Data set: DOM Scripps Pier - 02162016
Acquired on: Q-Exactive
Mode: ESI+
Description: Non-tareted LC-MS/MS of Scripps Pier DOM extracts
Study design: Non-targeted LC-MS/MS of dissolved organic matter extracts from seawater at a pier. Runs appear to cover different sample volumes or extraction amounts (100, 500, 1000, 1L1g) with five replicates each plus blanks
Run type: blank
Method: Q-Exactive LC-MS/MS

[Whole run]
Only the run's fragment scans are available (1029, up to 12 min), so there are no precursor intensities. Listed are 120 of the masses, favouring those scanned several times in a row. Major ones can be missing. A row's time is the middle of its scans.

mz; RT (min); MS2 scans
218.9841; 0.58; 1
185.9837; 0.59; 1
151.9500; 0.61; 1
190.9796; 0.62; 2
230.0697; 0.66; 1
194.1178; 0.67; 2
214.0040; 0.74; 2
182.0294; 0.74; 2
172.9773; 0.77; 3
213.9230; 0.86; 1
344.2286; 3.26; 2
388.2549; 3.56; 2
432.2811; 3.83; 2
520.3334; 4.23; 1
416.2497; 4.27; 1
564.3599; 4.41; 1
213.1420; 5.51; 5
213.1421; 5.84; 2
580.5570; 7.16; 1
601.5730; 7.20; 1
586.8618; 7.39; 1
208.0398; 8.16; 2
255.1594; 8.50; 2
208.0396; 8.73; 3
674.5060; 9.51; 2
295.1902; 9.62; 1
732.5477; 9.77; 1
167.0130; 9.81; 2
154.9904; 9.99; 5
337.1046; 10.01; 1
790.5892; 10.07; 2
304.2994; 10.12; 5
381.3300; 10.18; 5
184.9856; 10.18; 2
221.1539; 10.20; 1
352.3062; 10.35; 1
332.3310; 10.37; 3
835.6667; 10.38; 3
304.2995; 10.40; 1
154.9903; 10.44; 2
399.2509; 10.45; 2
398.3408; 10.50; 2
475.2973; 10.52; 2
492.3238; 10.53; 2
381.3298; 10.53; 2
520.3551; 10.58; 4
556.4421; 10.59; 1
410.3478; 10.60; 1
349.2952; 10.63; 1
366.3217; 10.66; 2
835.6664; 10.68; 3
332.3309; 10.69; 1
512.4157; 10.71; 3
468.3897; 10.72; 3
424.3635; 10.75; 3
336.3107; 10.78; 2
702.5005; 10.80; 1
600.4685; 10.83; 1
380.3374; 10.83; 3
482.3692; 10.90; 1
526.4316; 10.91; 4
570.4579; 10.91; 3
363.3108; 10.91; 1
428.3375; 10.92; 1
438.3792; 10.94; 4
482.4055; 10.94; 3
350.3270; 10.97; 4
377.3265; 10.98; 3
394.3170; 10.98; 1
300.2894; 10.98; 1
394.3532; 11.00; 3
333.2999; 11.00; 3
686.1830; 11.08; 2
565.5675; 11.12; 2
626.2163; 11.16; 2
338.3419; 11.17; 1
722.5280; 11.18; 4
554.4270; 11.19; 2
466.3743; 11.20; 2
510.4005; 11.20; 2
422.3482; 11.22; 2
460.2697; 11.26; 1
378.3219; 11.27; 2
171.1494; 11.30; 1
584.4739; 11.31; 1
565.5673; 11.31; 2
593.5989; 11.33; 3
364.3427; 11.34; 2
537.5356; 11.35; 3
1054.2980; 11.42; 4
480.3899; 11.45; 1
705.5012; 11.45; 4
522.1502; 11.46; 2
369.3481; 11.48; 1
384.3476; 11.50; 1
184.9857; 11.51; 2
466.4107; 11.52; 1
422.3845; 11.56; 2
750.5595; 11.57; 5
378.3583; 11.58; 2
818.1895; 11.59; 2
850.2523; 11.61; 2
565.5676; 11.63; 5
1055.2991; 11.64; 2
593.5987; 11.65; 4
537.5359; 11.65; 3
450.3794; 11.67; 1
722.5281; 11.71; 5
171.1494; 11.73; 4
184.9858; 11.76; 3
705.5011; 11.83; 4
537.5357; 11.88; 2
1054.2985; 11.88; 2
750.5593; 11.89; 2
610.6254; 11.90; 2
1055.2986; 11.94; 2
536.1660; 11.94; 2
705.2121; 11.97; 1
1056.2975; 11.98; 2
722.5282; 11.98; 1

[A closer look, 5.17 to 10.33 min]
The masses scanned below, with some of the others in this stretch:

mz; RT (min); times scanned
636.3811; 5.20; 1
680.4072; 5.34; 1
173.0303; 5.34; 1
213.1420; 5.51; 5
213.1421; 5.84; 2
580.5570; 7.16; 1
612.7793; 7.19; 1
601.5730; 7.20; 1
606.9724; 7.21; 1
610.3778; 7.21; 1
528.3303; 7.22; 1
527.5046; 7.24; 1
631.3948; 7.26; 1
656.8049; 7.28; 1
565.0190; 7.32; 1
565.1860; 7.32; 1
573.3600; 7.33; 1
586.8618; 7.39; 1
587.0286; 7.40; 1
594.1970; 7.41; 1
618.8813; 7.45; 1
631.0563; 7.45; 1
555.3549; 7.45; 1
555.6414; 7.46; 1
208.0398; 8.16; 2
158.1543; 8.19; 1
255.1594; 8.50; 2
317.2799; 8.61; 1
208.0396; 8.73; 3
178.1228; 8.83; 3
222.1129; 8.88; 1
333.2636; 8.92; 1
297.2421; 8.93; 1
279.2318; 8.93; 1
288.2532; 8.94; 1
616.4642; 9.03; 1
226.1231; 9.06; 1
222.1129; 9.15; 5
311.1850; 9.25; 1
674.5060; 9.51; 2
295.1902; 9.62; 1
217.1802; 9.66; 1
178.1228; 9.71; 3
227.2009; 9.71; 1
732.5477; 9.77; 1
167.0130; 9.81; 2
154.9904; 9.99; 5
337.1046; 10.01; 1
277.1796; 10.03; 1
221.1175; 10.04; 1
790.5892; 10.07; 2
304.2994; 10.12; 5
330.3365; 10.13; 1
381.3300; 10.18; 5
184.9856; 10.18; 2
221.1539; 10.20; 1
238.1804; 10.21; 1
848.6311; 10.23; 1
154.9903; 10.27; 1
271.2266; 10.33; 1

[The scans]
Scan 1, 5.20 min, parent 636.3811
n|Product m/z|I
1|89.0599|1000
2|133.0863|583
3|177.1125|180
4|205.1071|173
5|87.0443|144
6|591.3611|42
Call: C27H58NO15+; most likely C27H54O15 as [M+NH4]+. No structure assigned. (p = 0.97).
Ranked candidates for C27H54O15 [M+NH4]+: O=C(O)CCOCCOCCOCCOCCOCCOCCOCCOCCOCCOCCOCCOCCO: 0.18; COC(=O)COCCOCCOCCOCCOCCOCCOCCOCCOCCOCCOCCOCCO: 0.13; O=COCCOCCOCCOCCOCCOCCOCCOCCOCCOCCOCCOCCOCCO (in silico): 0.05; none of these: 0.64
Peak assignments: 87.0443: C4H7O2+; 89.0599: C4H9O2+; 133.0863: C6H13O3+; 177.1125: C8H17O4+; 205.1071: C9H17O5+; 591.3611: C26H55O14+ (loss of CH3NO)

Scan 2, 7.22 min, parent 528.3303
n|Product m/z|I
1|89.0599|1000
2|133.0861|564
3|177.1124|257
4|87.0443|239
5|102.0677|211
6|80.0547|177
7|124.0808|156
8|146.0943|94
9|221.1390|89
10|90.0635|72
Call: Ranked ion formulas (unconfirmed): C24H51NO9P+ 0.16.

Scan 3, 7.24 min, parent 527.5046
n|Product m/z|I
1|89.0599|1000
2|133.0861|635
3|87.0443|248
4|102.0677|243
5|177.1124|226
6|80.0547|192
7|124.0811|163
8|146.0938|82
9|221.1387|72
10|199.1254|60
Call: Not annotated.

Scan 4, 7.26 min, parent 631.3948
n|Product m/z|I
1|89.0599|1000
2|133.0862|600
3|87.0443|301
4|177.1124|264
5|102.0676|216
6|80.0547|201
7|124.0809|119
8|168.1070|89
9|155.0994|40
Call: Ion formula C29H59O14+; adduct and structure open. (p = 0.96).
Peak assignments: 87.0443: C4H7O2+; 89.0599: C4H9O2+; 133.0862: C6H13O3+; 177.1124: C8H17O4+

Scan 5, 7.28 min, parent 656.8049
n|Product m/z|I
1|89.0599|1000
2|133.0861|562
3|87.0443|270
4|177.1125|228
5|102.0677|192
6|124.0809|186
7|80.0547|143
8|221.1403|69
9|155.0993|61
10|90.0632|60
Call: Unknown.

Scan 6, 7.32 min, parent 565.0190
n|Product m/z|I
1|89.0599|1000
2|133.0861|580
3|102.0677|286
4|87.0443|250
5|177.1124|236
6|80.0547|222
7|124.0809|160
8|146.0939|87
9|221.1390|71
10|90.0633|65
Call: Unknown.

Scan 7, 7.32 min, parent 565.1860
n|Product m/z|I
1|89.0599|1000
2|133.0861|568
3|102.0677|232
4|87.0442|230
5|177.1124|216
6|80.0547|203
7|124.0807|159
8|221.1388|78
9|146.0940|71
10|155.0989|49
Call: No annotation.

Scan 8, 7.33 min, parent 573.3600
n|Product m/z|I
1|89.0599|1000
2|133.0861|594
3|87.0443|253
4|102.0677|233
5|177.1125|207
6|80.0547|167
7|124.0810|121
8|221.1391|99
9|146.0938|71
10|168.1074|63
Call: No confident match or formula.

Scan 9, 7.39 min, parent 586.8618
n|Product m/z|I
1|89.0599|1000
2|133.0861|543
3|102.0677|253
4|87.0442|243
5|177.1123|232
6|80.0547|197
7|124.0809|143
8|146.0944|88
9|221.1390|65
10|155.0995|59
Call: Unknown.

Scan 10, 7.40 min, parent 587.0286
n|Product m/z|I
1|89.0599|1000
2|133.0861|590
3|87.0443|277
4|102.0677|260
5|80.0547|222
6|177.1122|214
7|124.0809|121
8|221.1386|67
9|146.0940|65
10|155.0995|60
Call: Unassigned.

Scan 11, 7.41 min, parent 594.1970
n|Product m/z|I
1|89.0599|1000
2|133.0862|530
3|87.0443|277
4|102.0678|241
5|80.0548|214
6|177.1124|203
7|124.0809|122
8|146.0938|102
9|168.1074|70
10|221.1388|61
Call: Unassigned.

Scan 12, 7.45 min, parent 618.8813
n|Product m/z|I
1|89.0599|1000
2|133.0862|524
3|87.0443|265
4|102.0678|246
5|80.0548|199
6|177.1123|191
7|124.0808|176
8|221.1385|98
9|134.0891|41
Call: Not annotated.

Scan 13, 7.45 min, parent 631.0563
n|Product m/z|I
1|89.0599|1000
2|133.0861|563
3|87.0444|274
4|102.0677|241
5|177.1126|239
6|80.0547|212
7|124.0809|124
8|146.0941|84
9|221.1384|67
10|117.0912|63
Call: No confident match or formula.

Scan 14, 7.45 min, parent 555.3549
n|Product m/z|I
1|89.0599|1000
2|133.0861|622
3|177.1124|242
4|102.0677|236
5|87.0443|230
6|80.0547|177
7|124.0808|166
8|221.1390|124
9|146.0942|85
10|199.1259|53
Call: No confident match or formula.

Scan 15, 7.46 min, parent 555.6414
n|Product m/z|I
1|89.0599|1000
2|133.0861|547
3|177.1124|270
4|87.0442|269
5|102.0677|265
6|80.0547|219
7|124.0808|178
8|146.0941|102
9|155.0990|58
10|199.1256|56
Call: Unknown.

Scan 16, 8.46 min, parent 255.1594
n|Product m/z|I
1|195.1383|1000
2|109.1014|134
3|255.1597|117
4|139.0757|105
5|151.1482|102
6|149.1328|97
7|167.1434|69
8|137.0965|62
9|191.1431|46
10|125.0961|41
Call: C14H23O4+; most likely C14H22O4 as [M+H]+. No structure assigned. (p = 0.91).
Peak assignments: 109.1014: C8H13+ (loss of C6H10O4); 125.0961: C8H13O+ (loss of C6H10O3); 137.0965: C9H13O+ (loss of C5H10O3); 139.0757: C8H11O2+ (loss of C6H12O2); 149.1328: C11H17+ (loss of C3H6O4); 151.1482: C11H19+ (loss of C3H4O4); 167.1434: C11H19O+ (loss of C3H4O3); 191.1431: C13H19O+ (loss of CH2O2 + H2O); 195.1383: C12H19O2+ (loss of C2H4O2); 255.1597: C14H23O4+ (precursor)

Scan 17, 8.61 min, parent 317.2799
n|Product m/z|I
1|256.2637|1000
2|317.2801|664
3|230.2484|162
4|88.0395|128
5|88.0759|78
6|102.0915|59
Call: Ion formula C17H37N2O3+; adduct and structure open. (p = 0.97).
Ranked candidates for C17H36N2O3 [M+H]+: CCCCCCCCCCCCN(CCO)CCOC(N)=O (in silico): 0.11; none of these: 0.89
Peak assignments: 88.0395: C3H6NO2+; 88.0759: C4H10NO+; 102.0915: C5H12NO+; 230.2484: C14H32NO+ (loss of C3H5NO2); 256.2637: C16H34NO+ (loss of CH3NO2); 317.2801: C17H37N2O3+ (precursor)

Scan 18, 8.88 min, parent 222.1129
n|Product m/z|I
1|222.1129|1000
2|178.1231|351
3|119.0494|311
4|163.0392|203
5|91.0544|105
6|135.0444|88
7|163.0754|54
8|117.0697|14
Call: Ion formula C12H16NO3+; adduct and structure open. (p = 1.00).
Peak assignments: 91.0544: C7H7+ (loss of C5H9NO3); 117.0697: C9H9+ (loss of C3H7NO3); 119.0494: C8H7O+ (loss of C4H9NO2); 135.0444: C8H7O2+ (loss of C4H9NO); 163.0392: C9H7O3+ (loss of C3H9N); 163.0754: C10H11O2+ (loss of C2H5NO); 178.1231: C11H16NO+ (loss of CO2); 222.1129: C12H16NO3+ (precursor)

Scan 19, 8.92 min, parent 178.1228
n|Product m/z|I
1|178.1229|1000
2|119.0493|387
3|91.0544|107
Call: Ion formula C11H16NO+; adduct and structure open. (p = 0.94).
Peak assignments: 91.0544: C7H7+ (loss of C4H9NO); 119.0493: C8H7O+ (loss of C3H9N); 178.1229: C11H16NO+ (precursor)

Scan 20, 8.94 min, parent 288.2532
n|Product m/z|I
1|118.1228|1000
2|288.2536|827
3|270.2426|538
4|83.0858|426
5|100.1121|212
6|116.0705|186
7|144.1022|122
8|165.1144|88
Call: C16H34NO3+; most likely C16H33NO3 as [M+H]+. No structure assigned. (p = 0.76).
Peak assignments: 83.0858: C6H11+; 100.1121: C6H14N+ (loss of C10H20O3); 116.0705: C5H10NO2+ (loss of C11H24O); 118.1228: C6H16NO+ (loss of C10H18O2); 144.1022: C7H14NO2+ (loss of C9H20O); 270.2426: C16H32NO2+ (loss of H2O); 288.2536: C16H34NO3+ (precursor)

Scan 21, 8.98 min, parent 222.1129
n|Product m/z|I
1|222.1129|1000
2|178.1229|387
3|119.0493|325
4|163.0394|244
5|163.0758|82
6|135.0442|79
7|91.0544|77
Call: C12H16NO3+; most likely C12H15NO3 as [M+H]+. No structure assigned. (p = 0.85).
Peak assignments: 91.0544: C7H7+ (loss of C5H9NO3); 119.0493: C8H7O+ (loss of C4H9NO2); 135.0442: C8H7O2+ (loss of C4H9NO); 163.0394: C9H7O3+ (loss of C3H9N); 163.0758: C10H11O2+ (loss of C2H5NO); 178.1229: C11H16NO+ (loss of CO2); 222.1129: C12H16NO3+ (precursor)

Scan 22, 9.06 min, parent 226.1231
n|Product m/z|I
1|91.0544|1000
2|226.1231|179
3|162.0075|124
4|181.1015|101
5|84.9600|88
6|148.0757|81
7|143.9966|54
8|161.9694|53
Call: Tentative composition C15H16NO+. (p = 0.82).
Peak assignments: 91.0544: C7H7+ (loss of C8H9NO); 148.0757: C9H10NO+ (loss of C6H6); 181.1015: C14H13+ (loss of CH3NO); 226.1231: C15H16NO+ (precursor)

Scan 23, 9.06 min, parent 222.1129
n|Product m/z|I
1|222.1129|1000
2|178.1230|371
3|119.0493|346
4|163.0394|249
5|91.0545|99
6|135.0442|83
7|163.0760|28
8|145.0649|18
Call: Ion formula C12H16NO3+; adduct and structure open. (p = 1.00).
Peak assignments: 91.0545: C7H7+ (loss of C5H9NO3); 119.0493: C8H7O+ (loss of C4H9NO2); 135.0442: C8H7O2+ (loss of C4H9NO); 145.0649: C10H9O+ (loss of C2H7NO2); 163.0394: C9H7O3+ (loss of C3H9N); 163.0760: C10H11O2+ (loss of C2H5NO); 178.1230: C11H16NO+ (loss of CO2); 222.1129: C12H16NO3+ (precursor)

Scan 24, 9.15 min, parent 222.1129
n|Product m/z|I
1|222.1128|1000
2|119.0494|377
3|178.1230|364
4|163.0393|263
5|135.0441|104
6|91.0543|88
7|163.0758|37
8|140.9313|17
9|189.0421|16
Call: Ion formula C12H16NO3+; adduct and structure open. (p = 1.00).
Peak assignments: 91.0543: C7H7+ (loss of C5H9NO3); 119.0494: C8H7O+ (loss of C4H9NO2); 135.0441: C8H7O2+ (loss of C4H9NO); 163.0393: C9H7O3+ (loss of C3H9N); 163.0758: C10H11O2+ (loss of C2H5NO); 178.1230: C11H16NO+ (loss of CO2); 222.1128: C12H16NO3+ (precursor)

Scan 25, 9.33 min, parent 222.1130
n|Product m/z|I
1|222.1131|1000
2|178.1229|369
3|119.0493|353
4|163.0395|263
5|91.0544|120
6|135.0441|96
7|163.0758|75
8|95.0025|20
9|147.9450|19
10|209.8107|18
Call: Ion formula C12H16NO3+; adduct and structure open. (p = 1.00).
Peak assignments: 91.0544: C7H7+ (loss of C5H9NO3); 119.0493: C8H7O+ (loss of C4H9NO2); 135.0441: C8H7O2+ (loss of C4H9NO); 163.0395: C9H7O3+ (loss of C3H9N); 163.0758: C10H11O2+ (loss of C2H5NO); 178.1229: C11H16NO+ (loss of CO2); 222.1131: C12H16NO3+ (precursor)

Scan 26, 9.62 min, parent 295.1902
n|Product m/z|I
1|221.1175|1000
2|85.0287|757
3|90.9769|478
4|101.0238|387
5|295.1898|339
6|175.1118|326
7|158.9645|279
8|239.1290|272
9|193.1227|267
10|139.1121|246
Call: Ion formula C17H27O4+; adduct and structure open. (p = 1.00).
Peak assignments: 85.0287: C4H5O2+; 101.0238: C4H5O3+ (loss of C13H22O); 139.1121: C9H15O+ (loss of C8H12O3); 175.1118: C12H15O+ (loss of C5H12O3); 193.1227: C12H17O2+ (loss of C5H10O2); 221.1175: C13H17O3+ (loss of C4H10O); 239.1290: C13H19O4+ (loss of C4H8); 295.1898: C17H27O4+ (precursor)

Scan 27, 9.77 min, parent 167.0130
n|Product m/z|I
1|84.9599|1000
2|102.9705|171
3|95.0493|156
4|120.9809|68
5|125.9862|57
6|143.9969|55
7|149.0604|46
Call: Reads as inorganic or metal-containing ion. (p = 0.80)

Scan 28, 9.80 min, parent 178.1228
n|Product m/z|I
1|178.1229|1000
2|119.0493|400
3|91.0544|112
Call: Ion formula C11H16NO+; adduct and structure open. (p = 1.00).
Ranked candidates for C11H16NO [M]+: trimethyl(phenacyl)azanium, C[N+](C)(C)CC(=O)c1ccccc1: 0.15; (2-formylphenyl)methyl-trimethylazanium, C[N+](C)(C)Cc1ccccc1C=O: 0.05; none of these: 0.80
Peak assignments: 91.0544: C7H7+ (loss of C4H9NO); 119.0493: C8H7O+ (loss of C3H9N); 178.1229: C11H16NO+ (precursor)

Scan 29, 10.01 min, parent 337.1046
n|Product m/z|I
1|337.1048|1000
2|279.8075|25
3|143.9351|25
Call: Ion formula C18H18NaO5+; adduct and structure open. Another ion of the same compound would help confirm this.

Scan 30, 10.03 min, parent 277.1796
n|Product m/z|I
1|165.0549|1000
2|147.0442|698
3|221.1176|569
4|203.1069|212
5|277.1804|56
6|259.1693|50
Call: Tentatively 3,5-Di-tert-butyl-4-hydroxycinnamic acid, (E)-, CC(C)(C)c1cc(C=CC(=O)O)cc(C(C)(C)C)c1O (C17H24O3, [M+H]+). (p = 0.70).
Ranked candidates for C17H24O3 [M+H]+: 3,5-Di-tert-butyl-4-hydroxycinnamic acid, (E)-, CC(C)(C)c1cc(C=CC(=O)O)cc(C(C)(C)C)c1O: 0.70; 6,8-ditert-butyl-2-hydroxy-2,3-dihydrochromen-4-one, CC(C)(C)c1cc2c(c(C(C)(C)C)c1)OC(O)CC2=O: 0.04; none of these: 0.26
Peak assignments: 147.0442: C9H7O2+ (loss of C8H18O); 165.0549: C9H9O3+ (loss of C8H16); 203.1069: C13H15O2+ (loss of C4H10O); 221.1176: C13H17O3+ (loss of C4H8); 259.1693: C17H23O2+ (loss of H2O); 277.1804: C17H25O3+ (precursor)

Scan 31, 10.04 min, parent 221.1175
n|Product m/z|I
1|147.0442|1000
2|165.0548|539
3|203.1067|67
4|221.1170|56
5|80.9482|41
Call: C13H17O3+; most likely C13H16O3 as [M+H]+. No structure assigned. (p = 0.99).
Ranked candidates for C13H16O3 [M+H]+: 3-(4-butoxyphenyl)prop-2-enoic acid, CCCCOc1ccc(C=CC(=O)O)cc1: 0.23; 3-[4-(2-methylpropoxy)phenyl]prop-2-enoic acid, CC(C)COc1ccc(C=CC(=O)O)cc1: 0.08; 3-(3-tert-butyl-4-hydroxyphenyl)prop-2-enoic acid, CC(C)(C)c1cc(C=CC(=O)O)ccc1O: 0.03; none of these: 0.66
Peak assignments: 147.0442: C9H7O2+ (loss of C4H10O); 165.0548: C9H9O3+ (loss of C4H8); 203.1067: C13H15O2+ (loss of H2O); 221.1170: C13H17O3+ (precursor)

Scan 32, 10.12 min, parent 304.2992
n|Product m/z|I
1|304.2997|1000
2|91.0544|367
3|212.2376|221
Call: [M]+ of C21H38N: Benzododecinium, CCCCCCCCCCCC[N+](C)(C)Cc1ccccc1, or an isomer much like it. (p = 0.97).
Peak assignments: 91.0544: C7H7+; 212.2376: C14H30N+ (loss of C7H8); 304.2997: C21H38N+ (precursor)

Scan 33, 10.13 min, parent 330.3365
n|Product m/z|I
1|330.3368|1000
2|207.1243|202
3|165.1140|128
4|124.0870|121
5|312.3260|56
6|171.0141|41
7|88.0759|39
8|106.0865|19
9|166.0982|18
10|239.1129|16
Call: Ion formula C20H44NO2+; adduct and structure open.

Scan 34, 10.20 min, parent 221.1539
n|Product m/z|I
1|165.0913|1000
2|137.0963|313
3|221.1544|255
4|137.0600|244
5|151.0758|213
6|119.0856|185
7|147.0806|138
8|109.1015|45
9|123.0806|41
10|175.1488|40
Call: Tentatively 2,6-Di-tert-butyl-1,4-benzoquinone, CC(C)(C)C1=CC(=O)C=C(C(C)(C)C)C1=O (C14H20O2, [M+H]+). (p = 0.63).
Ranked candidates for C14H20O2 [M+H]+: 2,6-Di-tert-butyl-1,4-benzoquinone, CC(C)(C)C1=CC(=O)C=C(C(C)(C)C)C1=O: 0.63; CC(C)(C)C1=CC(=O)C(C(C)(C)C)=CC1=O: 0.07; 2,2,5,7,8-Pentamethyl-6-chromanol, Cc1c(C)c2c(c(C)c1O)CCC(C)(C)O2: 0.06; 2,6-di(butan-2-yl)cyclohexa-2,5-diene-1,4-dione, CCC(C)C1=CC(=O)C=C(C(C)CC)C1=O: 0.04; none of these: 0.20
Peak assignments: 109.1015: C8H13+ (loss of C6H8O2); 119.0856: C9H11+ (loss of C5H10O2); 123.0806: C8H11O+ (loss of C6H10O); 137.0600: C8H9O2+ (loss of C6H12); 137.0963: C9H13O+ (loss of C5H8O); 147.0806: C10H11O+ (loss of C4H10O); 151.0758: C9H11O2+ (loss of C5H10); 165.0913: C10H13O2+ (loss of C4H8); 175.1488: C13H19+ (loss of CH2O2); 221.1544: C14H21O2+ (precursor)

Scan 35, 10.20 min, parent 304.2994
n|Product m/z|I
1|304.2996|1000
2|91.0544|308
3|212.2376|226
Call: Ion formula C21H38N+; adduct and structure open. (p = 0.95). Class: Benzene and substituted derivatives.
Peak assignments: 91.0544: C7H7+; 212.2376: C14H30N+ (loss of C7H8); 304.2996: C21H38N+ (precursor)

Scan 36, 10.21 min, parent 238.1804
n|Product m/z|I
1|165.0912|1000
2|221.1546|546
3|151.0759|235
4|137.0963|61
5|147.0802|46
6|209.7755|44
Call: Appears at about the same time as scan 34, and the two masses fit one molecule, C14H20O2, as [M+H]+ there and [M+NH4]+ here. That would make the ion C14H24NO2+.
Peak assignments: 137.0963: C9H13O+ (loss of C5H11NO); 151.0759: C9H11O2+ (loss of C5H13N); 165.0912: C10H13O2+ (loss of C4H11N); 221.1546: C14H21O2+ (loss of NH3)

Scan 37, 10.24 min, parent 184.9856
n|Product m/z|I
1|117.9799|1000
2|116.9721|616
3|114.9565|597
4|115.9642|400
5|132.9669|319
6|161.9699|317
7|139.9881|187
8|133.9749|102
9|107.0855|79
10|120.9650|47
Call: Reads as inorganic or metal-containing ion. (p = 0.80)

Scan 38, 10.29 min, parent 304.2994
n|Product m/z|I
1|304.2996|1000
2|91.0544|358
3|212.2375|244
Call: [M]+ of C21H38N: Benzododecinium, CCCCCCCCCCCC[N+](C)(C)Cc1ccccc1, or an isomer much like it. (p = 0.97).
Peak assignments: 91.0544: C7H7+; 212.2375: C14H30N+ (loss of C7H8); 304.2996: C21H38N+ (precursor)

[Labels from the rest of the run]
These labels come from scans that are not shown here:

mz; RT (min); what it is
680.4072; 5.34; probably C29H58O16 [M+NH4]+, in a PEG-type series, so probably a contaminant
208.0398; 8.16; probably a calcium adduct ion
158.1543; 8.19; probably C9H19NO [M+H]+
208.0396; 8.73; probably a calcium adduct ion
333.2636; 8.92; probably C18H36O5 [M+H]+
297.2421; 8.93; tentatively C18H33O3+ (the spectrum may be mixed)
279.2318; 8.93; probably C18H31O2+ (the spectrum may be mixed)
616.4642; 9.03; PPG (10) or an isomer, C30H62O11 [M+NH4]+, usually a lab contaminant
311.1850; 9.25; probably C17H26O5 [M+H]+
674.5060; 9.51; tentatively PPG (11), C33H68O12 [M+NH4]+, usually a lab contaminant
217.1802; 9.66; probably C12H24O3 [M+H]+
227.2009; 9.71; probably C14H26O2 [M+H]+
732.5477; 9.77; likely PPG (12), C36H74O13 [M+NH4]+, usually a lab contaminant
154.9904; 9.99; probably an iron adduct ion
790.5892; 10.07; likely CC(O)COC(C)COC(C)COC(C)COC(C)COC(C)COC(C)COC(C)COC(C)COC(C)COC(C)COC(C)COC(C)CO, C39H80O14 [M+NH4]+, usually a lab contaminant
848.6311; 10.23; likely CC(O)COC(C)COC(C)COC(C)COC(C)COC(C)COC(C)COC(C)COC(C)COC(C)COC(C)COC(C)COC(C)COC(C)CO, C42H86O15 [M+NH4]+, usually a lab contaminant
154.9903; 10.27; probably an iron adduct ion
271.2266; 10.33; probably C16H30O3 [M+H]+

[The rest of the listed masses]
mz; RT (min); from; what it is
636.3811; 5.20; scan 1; probably C27H54O15 [M+NH4]+, in a PEG-type series, so probably a contaminant
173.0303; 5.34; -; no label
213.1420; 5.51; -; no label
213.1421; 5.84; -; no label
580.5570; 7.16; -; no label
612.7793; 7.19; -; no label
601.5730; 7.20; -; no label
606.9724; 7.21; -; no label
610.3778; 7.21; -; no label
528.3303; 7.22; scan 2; no label
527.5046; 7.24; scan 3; no label
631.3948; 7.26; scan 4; C29H59O14+
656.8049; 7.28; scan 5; no label
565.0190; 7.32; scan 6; no label
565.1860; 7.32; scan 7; no label
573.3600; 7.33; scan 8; no label
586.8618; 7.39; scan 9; no label
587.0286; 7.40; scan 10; no label
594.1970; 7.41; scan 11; no label
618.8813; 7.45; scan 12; no label
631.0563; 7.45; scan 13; no label
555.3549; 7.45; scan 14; no label
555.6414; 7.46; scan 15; no label
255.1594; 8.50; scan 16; probably C14H22O4 [M+H]+
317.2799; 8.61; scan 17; C17H37N2O3+
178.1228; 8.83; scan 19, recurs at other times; C11H16NO+ (perhaps background, or a peak's tail)
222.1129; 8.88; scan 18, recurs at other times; C12H16NO3+ (perhaps background, or a peak's tail)
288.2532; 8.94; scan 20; probably C16H33NO3 [M+H]+
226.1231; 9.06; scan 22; tentatively C15H16NO+
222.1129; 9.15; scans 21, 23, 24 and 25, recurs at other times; probably C12H15NO3 [M+H]+ (perhaps background, or a peak's tail)
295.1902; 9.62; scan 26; C17H27O4+
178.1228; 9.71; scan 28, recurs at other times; C11H16NO+ (perhaps background, or a peak's tail)
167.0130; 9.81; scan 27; probably an inorganic or metal-containing ion
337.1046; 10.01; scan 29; probably C18H18NaO5+
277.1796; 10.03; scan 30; tentatively 3,5-Di-tert-butyl-4-hydroxycinnamic acid, (E)-, C17H24O3 [M+H]+, usually a lab contaminant
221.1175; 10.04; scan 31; probably C13H16O3 [M+H]+
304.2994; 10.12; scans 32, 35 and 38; Benzododecinium or an isomer, C21H38N [M]+, usually a lab contaminant
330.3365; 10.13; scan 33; probably C20H44NO2+
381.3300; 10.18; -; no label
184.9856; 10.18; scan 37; probably an inorganic or metal-containing ion
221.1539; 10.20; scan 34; tentatively 2,6-Di-tert-butyl-1,4-benzoquinone, C14H20O2 [M+H]+, usually a lab contaminant
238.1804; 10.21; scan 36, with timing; probably [M+NH4]+ of the molecule that gives 221.1539 (tentatively 2,6-Di-tert-butyl-1,4-benzoquinone), usually a lab contaminant

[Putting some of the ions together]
- At 10.20 min, 2 masses probably come from one molecule, tentatively 2,6-Di-tert-butyl-1,4-benzoquinone (C14H20O2), usually a lab contaminant: 221.1539 [M+H]+ and 238.1804 [M+NH4]+.